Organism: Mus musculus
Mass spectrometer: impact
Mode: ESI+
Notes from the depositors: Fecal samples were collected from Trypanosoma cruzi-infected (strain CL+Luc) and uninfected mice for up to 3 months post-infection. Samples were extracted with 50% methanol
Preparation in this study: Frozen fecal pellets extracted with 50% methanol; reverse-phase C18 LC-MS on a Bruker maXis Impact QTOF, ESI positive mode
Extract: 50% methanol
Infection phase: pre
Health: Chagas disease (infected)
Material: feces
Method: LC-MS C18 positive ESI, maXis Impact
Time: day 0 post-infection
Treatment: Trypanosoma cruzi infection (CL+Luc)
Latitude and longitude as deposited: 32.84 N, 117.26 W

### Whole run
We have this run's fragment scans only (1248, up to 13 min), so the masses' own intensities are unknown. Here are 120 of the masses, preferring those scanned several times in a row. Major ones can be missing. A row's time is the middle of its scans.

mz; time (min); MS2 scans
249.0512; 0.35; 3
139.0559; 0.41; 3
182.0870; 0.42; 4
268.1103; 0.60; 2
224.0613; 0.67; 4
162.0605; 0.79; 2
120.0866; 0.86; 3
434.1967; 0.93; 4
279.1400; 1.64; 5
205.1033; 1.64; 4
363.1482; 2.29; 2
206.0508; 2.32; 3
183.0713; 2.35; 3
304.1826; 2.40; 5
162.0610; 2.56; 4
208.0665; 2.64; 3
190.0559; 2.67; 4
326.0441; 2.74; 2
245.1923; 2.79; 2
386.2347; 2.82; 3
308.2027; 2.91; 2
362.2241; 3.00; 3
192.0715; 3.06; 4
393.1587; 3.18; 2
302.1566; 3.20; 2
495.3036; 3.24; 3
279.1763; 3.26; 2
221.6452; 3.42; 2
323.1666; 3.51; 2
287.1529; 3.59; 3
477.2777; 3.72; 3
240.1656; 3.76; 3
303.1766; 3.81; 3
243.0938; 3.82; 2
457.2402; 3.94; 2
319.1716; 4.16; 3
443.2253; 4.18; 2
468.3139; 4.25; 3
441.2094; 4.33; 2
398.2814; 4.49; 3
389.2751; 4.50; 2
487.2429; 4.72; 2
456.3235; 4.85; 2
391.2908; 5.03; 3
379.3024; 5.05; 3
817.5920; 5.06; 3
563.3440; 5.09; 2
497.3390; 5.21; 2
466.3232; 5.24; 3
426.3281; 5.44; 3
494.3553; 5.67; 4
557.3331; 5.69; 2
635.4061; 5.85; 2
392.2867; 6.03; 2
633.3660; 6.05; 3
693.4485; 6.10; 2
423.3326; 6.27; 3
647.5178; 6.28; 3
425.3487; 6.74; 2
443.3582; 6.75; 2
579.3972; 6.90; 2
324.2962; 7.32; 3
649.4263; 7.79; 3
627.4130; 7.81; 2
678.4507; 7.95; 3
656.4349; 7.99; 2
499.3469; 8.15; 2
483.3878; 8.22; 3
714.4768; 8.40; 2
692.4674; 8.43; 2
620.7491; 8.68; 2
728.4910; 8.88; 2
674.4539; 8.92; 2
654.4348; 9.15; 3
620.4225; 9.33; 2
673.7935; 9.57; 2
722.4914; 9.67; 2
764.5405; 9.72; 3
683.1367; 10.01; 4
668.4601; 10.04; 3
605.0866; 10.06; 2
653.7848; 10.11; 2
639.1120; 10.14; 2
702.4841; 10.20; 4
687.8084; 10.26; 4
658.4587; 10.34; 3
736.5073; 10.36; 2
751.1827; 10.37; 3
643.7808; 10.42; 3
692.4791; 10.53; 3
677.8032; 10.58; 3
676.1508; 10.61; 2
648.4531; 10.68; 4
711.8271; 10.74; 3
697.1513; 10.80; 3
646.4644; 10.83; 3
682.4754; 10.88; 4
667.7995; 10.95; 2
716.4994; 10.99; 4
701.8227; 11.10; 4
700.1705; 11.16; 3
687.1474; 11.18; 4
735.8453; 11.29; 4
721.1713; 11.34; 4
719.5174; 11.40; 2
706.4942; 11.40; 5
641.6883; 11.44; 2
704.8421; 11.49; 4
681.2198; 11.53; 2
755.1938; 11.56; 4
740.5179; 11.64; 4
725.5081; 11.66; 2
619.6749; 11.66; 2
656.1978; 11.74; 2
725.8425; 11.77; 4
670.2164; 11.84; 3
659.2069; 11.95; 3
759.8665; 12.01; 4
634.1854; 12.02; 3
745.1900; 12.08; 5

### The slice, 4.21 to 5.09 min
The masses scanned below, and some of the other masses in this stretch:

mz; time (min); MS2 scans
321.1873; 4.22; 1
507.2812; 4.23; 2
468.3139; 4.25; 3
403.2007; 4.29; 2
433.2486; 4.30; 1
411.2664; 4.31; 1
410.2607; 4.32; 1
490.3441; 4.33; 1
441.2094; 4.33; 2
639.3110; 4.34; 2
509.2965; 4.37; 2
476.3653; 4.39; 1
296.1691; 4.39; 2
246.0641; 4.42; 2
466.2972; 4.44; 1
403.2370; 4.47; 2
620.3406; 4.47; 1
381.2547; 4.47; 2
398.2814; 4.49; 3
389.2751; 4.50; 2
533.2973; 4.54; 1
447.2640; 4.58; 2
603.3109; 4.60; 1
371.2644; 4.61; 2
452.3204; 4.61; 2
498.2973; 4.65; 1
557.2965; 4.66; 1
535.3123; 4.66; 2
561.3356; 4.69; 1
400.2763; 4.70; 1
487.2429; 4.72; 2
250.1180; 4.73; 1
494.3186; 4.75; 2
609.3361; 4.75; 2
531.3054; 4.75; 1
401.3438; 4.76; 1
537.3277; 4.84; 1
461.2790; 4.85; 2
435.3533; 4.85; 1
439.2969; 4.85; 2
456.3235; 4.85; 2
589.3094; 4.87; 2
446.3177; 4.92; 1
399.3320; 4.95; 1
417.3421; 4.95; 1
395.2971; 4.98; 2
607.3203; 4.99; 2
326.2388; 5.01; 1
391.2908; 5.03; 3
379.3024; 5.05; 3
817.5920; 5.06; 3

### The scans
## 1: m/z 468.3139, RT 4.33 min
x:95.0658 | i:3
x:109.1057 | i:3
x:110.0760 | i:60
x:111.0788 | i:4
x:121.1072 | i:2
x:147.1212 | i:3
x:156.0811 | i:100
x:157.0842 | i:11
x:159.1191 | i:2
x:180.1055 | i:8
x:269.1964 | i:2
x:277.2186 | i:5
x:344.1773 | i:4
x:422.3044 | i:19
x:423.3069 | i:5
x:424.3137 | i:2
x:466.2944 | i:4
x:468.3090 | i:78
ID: Ion formula probably C24H42N3O6+. This scan alone may not settle the call. Estimated probability 0.76.
Fragment ions:
156.0811: C11H10N+
277.2186: C18H29O2+
422.3044: C23H40N3O4+ loss of CH2O2
468.3090: C24H42N3O6+ precursor

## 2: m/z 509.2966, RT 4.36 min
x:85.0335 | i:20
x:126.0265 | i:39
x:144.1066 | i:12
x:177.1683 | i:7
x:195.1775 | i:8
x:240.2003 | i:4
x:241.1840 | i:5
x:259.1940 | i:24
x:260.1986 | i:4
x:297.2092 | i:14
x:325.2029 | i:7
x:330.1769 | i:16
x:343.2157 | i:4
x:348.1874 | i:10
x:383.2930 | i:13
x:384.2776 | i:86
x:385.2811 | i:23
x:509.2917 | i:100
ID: Ion formula probably C23H45N2O8S+. This scan alone may not settle the call. Estimated probability 0.69.
Fragment ions:
297.2092: C17H29O4+
325.2029: C18H29O5+
330.1769: C16H28NO4S+
343.2157: C18H31O6+
348.1874: C16H30NO5S+
383.2930: C21H39N2O4+
384.2776: C21H38NO5+
509.2917: C23H45N2O8S+ precursor
Candidates for C23H44N2O8S [M+H]+, with the chance of each:
C[N+](C)(C)CC(CC(=O)[O-])OC(=O)CCCCCCCCCCCCC(=O)NCCS(=O)(=O)O (in silico) 0.14
other 0.86

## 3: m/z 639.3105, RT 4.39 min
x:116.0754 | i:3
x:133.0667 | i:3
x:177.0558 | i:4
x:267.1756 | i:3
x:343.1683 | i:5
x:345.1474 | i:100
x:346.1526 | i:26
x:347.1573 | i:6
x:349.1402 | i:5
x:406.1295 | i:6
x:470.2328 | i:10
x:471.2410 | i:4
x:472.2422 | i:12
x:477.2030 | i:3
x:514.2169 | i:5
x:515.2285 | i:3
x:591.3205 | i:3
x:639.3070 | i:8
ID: Ion formula probably C33H43N4O9+. This scan alone may not settle the call. Estimated probability 0.71.
Fragment ions:
472.2422: C32H30N3O+
514.2169: C26H32N3O8+
639.3070: C33H43N4O9+ precursor

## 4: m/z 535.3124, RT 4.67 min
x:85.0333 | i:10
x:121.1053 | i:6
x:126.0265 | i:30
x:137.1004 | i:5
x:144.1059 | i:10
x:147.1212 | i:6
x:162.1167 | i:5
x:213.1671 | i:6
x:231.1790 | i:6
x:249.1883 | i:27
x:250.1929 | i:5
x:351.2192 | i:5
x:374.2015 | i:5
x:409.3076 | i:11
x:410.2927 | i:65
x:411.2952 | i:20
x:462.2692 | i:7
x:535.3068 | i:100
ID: Ion formula probably C25H47N2O8S+. This scan alone may not settle the call. Estimated probability 0.73.
Fragment ions:
147.1212: C8H19S+
231.1790: C13H27OS+
374.2015: C18H32NO5S+
409.3076: C23H41N2O4+
535.3068: C25H47N2O8S+ precursor
Candidates for C25H46N2O8S [M+H]+, with the chance of each:
C[N+](C)(C)CC(CC(=O)[O-])OC(=O)CCCCCCCC=CCCCCCC(=O)NCCS(=O)(=O)O (in silico) 0.14
other 0.86

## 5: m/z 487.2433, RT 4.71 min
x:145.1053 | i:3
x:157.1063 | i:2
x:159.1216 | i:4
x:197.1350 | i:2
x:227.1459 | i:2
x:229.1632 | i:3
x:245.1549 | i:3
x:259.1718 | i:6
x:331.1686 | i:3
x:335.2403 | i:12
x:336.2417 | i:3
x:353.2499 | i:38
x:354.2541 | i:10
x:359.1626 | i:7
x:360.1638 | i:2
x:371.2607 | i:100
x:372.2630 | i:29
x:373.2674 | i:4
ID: Ion formula probably C24H39O8S+. Estimated probability 0.70. Class: Steroids and steroid derivatives. This scan alone may not settle the call.
Fragment ions:
335.2403: C21H35OS+
353.2499: C21H37O2S+
371.2607: C21H39O3S+
Candidates for C24H38O8S [M+H]+, with the chance of each:
CC(CCC(=O)O)C1CCC2C3C(OS(=O)(=O)O)CC4CC(=O)CCC4(C)C3CC(O)C12C 0.22
other 0.78

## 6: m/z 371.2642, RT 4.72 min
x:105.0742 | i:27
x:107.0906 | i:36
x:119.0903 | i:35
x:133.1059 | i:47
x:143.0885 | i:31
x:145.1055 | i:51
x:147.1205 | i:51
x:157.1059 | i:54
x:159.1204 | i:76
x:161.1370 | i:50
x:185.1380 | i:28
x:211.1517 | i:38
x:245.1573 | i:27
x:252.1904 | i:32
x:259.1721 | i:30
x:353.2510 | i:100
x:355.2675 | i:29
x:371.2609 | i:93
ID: Ion formula probably C24H35O3+. Much of the strong signal is not assigned to this ion.

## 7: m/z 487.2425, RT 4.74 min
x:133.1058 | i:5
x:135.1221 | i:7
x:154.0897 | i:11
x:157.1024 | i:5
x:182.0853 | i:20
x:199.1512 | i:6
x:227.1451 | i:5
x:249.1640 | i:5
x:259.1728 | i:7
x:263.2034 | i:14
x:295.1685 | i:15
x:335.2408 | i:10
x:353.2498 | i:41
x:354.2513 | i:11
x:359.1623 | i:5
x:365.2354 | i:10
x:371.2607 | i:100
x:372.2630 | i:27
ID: Ion formula probably C24H39O8S+. Estimated probability 0.77.
Fragment ions:
133.1058: C7H17S+
157.1024: C12H13+
227.1451: C16H19O+
249.1640: C19H21+
335.2408: C21H35OS+
353.2498: C21H37O2S+
371.2607: C21H39O3S+
Candidates for C24H38O8S [M+H]+, with the chance of each:
CC(CCC(=O)O)C1CCC2C3C(OS(=O)(=O)O)CC4CC(=O)CCC4(C)C3CC(O)C12C 0.21
CC(CCC(=O)O)C1CCC2C3C(O)C=C4CC(OS(=O)(=O)O)CCC4(C)C3CC(O)C12C (in silico) 0.03
other 0.76

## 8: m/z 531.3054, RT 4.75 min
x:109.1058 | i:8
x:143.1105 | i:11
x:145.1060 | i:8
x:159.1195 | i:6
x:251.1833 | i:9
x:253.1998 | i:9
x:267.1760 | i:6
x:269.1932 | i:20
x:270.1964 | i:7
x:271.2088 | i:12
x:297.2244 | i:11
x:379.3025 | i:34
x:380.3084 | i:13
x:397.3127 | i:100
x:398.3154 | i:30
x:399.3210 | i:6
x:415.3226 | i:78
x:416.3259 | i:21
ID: Ion formula probably C27H47O8S+. This scan alone may not settle the call. Estimated probability 0.65.
Fragment ions:
145.1060: C8H17S+
253.1998: C16H29S+
267.1760: C19H23O+
297.2244: C18H33OS+
379.3025: C24H43OS+
397.3127: C24H45O2S+

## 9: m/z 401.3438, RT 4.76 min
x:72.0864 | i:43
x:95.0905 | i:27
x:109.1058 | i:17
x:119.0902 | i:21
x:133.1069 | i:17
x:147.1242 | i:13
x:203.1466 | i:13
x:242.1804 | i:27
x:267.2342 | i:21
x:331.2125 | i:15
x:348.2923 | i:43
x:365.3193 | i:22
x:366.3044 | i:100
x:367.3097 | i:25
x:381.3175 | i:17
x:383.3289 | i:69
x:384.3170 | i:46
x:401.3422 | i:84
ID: Ion formula probably C27H45O2+.

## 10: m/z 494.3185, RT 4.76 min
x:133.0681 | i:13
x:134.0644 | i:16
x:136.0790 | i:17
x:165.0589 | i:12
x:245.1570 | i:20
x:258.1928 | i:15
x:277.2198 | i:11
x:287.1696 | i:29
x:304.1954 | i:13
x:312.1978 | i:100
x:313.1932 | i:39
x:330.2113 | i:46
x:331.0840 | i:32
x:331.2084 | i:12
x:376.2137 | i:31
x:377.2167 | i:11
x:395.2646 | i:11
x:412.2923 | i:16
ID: Ion formula probably C27H44NO7+. This spectrum alone may not be enough to confirm it. Estimated probability 0.54.
Fragment ions:
245.1570: C16H21O2+
277.2198: C18H29O2+
304.1954: C18H26NO3+
330.2113: C20H28NO3+
331.2084: C24H27O+
376.2137: C21H30NO5+

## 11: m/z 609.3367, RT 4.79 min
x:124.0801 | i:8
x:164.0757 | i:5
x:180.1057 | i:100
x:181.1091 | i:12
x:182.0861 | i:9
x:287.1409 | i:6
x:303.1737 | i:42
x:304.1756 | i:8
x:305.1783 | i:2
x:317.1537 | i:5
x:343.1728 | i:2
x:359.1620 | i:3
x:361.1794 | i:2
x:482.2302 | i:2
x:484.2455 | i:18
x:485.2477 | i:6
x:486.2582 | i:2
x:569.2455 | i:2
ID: C33H45N4O7+; most likely C33H44N4O7 as [M+H]+. No structure assigned.

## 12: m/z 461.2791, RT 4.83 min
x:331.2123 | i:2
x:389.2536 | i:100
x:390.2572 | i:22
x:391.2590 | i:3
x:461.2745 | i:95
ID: Ion formula probably C21H42NaO9+. This scan alone may not settle the call. Estimated probability 0.61.
Candidates for C21H42O9 [M+Na]+, with the chance of each:
CC(O)COC(C)COC(C)COC(C)COC(C)COC(C)COCCC(=O)O 0.13
CC(O)COC(C)COC(C)COC(C)COC(C)COC(C)COC(C)C(=O)O (in silico) 0.06
other 0.81

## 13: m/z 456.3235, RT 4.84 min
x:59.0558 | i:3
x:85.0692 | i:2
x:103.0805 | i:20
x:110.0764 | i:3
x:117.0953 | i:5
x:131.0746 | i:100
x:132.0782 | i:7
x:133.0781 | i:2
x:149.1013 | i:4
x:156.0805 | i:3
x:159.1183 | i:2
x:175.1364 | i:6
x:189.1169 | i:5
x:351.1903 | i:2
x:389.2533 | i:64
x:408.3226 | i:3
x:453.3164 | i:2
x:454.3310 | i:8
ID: Ion formula probably C21H46NO9+. This scan alone may not settle the call. Estimated probability 0.64.
Fragment ions:
389.2533: C20H37O7+

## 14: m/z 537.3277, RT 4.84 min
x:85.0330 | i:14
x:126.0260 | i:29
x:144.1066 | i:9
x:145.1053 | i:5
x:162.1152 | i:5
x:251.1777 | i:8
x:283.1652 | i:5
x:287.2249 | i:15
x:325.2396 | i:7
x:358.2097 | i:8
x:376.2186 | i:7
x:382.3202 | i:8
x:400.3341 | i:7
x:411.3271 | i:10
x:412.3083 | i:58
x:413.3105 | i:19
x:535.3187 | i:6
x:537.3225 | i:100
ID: C25H49N2O8S+; most likely C25H48N2O8S as [M+H]+. No structure assigned. Estimated probability 0.90.
Fragment ions:
145.1053: C8H17S+
251.1777: C14H23N2O2+
283.1652: C14H23N2O4+
287.2249: C16H31O4+
325.2396: C19H33O4+
358.2097: C18H32NO4S+
376.2186: C18H34NO5S+
411.3271: C23H43N2O4+
412.3083: C23H42NO5+
Candidates for C25H48N2O8S [M+H]+, with the chance of each:
C[N+](C)(C)CC(CC(=O)[O-])OC(=O)CCCCCCCCCCCCCCC(=O)NCCS(=O)(=O)O (in silico) 0.22
other 0.78

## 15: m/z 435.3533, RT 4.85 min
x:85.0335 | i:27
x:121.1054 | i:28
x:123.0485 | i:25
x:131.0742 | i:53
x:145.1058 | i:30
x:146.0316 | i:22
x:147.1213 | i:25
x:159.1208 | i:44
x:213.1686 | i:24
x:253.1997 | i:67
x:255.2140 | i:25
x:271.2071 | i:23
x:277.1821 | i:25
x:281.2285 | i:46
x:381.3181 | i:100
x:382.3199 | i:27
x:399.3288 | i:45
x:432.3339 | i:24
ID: Ion formula probably C27H47O4+. This scan alone may not settle the call. Much of the strong signal is not assigned to this ion.

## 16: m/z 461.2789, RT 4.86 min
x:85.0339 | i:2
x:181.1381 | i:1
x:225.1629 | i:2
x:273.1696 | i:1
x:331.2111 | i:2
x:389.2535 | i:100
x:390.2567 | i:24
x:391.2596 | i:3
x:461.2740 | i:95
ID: Ion formula probably C21H42NaO9+. This scan alone may not settle the call. Estimated probability 0.50.
Candidates for C21H42O9 [M+Na]+, with the chance of each:
CC(O)COC(C)COC(C)COC(C)COC(C)COC(C)COCCC(=O)O 0.11
CC(O)COC(C)COC(C)COC(C)COC(C)COC(C)COC(C)C(=O)O (in silico) 0.05
other 0.84

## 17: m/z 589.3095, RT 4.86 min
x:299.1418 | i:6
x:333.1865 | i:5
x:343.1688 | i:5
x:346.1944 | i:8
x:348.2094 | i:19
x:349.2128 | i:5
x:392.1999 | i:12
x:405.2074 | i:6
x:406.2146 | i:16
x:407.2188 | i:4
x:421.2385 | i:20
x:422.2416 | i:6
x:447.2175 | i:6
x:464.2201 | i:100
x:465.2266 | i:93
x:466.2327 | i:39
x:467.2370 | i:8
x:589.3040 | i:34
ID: C33H41N4O6+; most likely C33H40N4O6 as [M+H]+. No structure assigned. Estimated probability 0.87. Class: Tetrapyrroles and derivatives.
Fragment ions:
299.1418: C17H19N2O3+
333.1865: C23H25O2+
346.1944: C22H24N3O+
348.2094: C22H26N3O+
406.2146: C24H28N3O3+
447.2175: C28H31O5+
464.2201: C26H30N3O5+
465.2266: C28H33O6+
589.3040: C33H41N4O6+ precursor
Candidates for C33H40N4O6 [M+H]+, with the chance of each:
CC=C1C(=CC2=NC(=Cc3[nH]c(CC4NC(=O)C(CC)=C4C)c(C)c3CCC(=O)O)C(CCC(=O)O)=C2C)NC(=O)C1C (in silico) 0.13
other 0.87

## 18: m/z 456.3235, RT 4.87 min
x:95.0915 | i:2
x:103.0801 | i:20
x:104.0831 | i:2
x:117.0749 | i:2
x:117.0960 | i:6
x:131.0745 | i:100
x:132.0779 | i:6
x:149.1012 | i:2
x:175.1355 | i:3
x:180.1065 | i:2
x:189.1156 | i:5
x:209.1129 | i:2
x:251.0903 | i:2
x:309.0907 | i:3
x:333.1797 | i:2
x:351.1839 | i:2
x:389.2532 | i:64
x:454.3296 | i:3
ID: Ion formula probably C21H46NO9+. This scan alone may not settle the call. Estimated probability 0.60.
Fragment ions:
389.2532: C20H37O7+

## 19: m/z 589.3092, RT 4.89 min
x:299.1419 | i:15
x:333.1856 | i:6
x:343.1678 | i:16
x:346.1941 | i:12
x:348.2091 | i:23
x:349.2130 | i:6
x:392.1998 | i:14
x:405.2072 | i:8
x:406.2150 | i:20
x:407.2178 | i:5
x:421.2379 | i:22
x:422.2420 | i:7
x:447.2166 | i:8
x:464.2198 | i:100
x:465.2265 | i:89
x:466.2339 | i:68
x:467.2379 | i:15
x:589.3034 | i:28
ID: C33H41N4O6+; most likely C33H40N4O6 as [M+H]+. No structure assigned. Estimated probability 0.87.
Fragment ions:
299.1419: C17H19N2O3+
343.1678: C19H23N2O4+
346.1941: C22H24N3O+
348.2091: C22H26N3O+
406.2150: C24H28N3O3+
447.2166: C28H31O5+
464.2198: C26H30N3O5+
465.2265: C28H33O6+
466.2339: C26H32N3O5+
589.3034: C33H41N4O6+ precursor
Candidates for C33H40N4O6 [M+H]+, with the chance of each:
CC=C1C(=CC2=NC(=Cc3[nH]c(CC4NC(=O)C(CC)=C4C)c(C)c3CCC(=O)O)C(CCC(=O)O)=C2C)NC(=O)C1C (in silico) 0.13
other 0.87

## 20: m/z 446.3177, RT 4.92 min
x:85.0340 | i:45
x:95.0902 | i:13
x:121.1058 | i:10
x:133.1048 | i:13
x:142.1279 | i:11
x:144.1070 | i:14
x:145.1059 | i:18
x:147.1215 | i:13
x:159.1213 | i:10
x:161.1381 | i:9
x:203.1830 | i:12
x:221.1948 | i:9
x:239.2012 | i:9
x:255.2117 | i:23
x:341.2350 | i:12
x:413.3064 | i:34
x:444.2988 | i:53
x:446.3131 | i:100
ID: Ion formula probably C23H44NO7+. This scan alone may not settle the call. Much of the strong signal is not assigned to this ion.

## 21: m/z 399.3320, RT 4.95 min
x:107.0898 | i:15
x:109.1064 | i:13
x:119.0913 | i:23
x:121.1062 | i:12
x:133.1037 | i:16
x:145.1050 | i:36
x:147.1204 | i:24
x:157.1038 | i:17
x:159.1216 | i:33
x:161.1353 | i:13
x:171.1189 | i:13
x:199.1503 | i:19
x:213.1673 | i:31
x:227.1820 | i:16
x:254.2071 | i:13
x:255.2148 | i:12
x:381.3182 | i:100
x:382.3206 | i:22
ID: Candidate ion formulas, none certain: C24H47O2S+ 0.09. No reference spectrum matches.

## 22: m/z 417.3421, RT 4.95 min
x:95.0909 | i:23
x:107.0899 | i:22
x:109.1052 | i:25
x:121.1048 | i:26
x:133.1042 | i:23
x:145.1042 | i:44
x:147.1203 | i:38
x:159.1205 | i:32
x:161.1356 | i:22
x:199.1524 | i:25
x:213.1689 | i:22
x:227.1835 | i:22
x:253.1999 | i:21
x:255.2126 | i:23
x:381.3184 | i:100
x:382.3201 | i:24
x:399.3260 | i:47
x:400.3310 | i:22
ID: Likely 5beta-Bufol, CC(CCCC(C)(O)CO)C1CCC2C3C(O)CC4CC(O)CCC4(C)C3CC(O)C12C or a close isomer (C27H48O5, [M+H-2H2O]+). Much of the strong signal is not assigned to this ion.

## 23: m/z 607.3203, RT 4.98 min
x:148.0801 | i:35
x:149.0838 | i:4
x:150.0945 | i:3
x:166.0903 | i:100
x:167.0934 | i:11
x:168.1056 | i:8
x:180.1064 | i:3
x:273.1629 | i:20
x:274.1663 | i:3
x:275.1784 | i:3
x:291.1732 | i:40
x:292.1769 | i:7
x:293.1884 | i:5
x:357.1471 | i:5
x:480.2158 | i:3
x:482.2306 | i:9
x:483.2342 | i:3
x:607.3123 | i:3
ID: C33H43N4O7+; most likely C33H42N4O7 as [M+H]+. No structure assigned.

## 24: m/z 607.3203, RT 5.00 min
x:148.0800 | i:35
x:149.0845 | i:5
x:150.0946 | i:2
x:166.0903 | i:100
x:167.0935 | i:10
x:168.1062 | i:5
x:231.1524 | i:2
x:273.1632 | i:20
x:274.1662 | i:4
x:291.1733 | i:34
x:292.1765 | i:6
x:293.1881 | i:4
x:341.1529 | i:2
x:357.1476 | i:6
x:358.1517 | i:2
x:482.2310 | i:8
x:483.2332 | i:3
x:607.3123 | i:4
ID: C33H43N4O7+; most likely C33H42N4O7 as [M+H]+. No structure assigned. Much of the strong signal is not assigned to this ion.

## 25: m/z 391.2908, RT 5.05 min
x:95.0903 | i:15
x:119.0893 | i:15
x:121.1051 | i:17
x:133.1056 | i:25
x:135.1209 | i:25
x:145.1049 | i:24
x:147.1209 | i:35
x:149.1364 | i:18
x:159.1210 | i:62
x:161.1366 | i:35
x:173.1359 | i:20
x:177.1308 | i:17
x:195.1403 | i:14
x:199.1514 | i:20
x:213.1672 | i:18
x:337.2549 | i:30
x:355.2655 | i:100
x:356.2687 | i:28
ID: Candidate ion formulas, none certain: C21H43O4S+ 0.11. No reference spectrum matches.

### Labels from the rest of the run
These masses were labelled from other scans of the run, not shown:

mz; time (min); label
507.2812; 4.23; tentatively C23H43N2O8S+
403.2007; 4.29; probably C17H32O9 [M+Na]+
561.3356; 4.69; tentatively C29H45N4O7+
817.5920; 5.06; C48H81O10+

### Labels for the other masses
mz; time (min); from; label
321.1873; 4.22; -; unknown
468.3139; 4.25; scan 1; tentatively C24H42N3O6+
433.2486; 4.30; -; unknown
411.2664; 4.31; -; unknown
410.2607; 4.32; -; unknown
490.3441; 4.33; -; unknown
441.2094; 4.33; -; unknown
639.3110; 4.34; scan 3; tentatively C33H43N4O9+
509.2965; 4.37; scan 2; tentatively C23H45N2O8S+
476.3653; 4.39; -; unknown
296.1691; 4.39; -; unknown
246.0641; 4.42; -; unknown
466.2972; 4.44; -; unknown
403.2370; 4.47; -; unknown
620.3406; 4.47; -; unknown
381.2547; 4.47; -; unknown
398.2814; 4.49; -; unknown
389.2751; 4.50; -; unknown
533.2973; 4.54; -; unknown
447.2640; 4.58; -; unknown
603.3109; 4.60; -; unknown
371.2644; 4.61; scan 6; tentatively C24H35O3+ (the spectrum may be mixed)
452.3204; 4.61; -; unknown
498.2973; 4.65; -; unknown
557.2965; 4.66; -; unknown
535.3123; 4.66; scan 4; tentatively C25H47N2O8S+
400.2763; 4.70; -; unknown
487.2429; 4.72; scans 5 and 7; tentatively C24H39O8S+
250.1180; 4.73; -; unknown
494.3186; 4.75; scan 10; tentatively C27H44NO7+
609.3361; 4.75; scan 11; probably C33H44N4O7 [M+H]+
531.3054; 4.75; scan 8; tentatively C27H47O8S+
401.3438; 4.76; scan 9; tentatively C27H45O2+
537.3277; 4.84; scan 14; probably C25H48N2O8S [M+H]+
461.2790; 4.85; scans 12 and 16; tentatively C21H42NaO9+
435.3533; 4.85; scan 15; tentatively C27H47O4+ (the spectrum may be mixed)
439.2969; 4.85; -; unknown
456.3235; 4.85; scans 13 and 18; tentatively C21H46NO9+
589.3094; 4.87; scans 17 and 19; probably C33H40N4O6 [M+H]+
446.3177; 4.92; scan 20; tentatively C23H44NO7+ (the spectrum may be mixed)
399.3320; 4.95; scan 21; unknown
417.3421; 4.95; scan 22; likely 5beta-Bufol or an isomer, C27H48O5 [M+H-2H2O]+ (the spectrum may be mixed)
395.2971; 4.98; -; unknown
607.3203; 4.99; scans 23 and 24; probably C33H42N4O7 [M+H]+
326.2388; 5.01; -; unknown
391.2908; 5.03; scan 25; unknown
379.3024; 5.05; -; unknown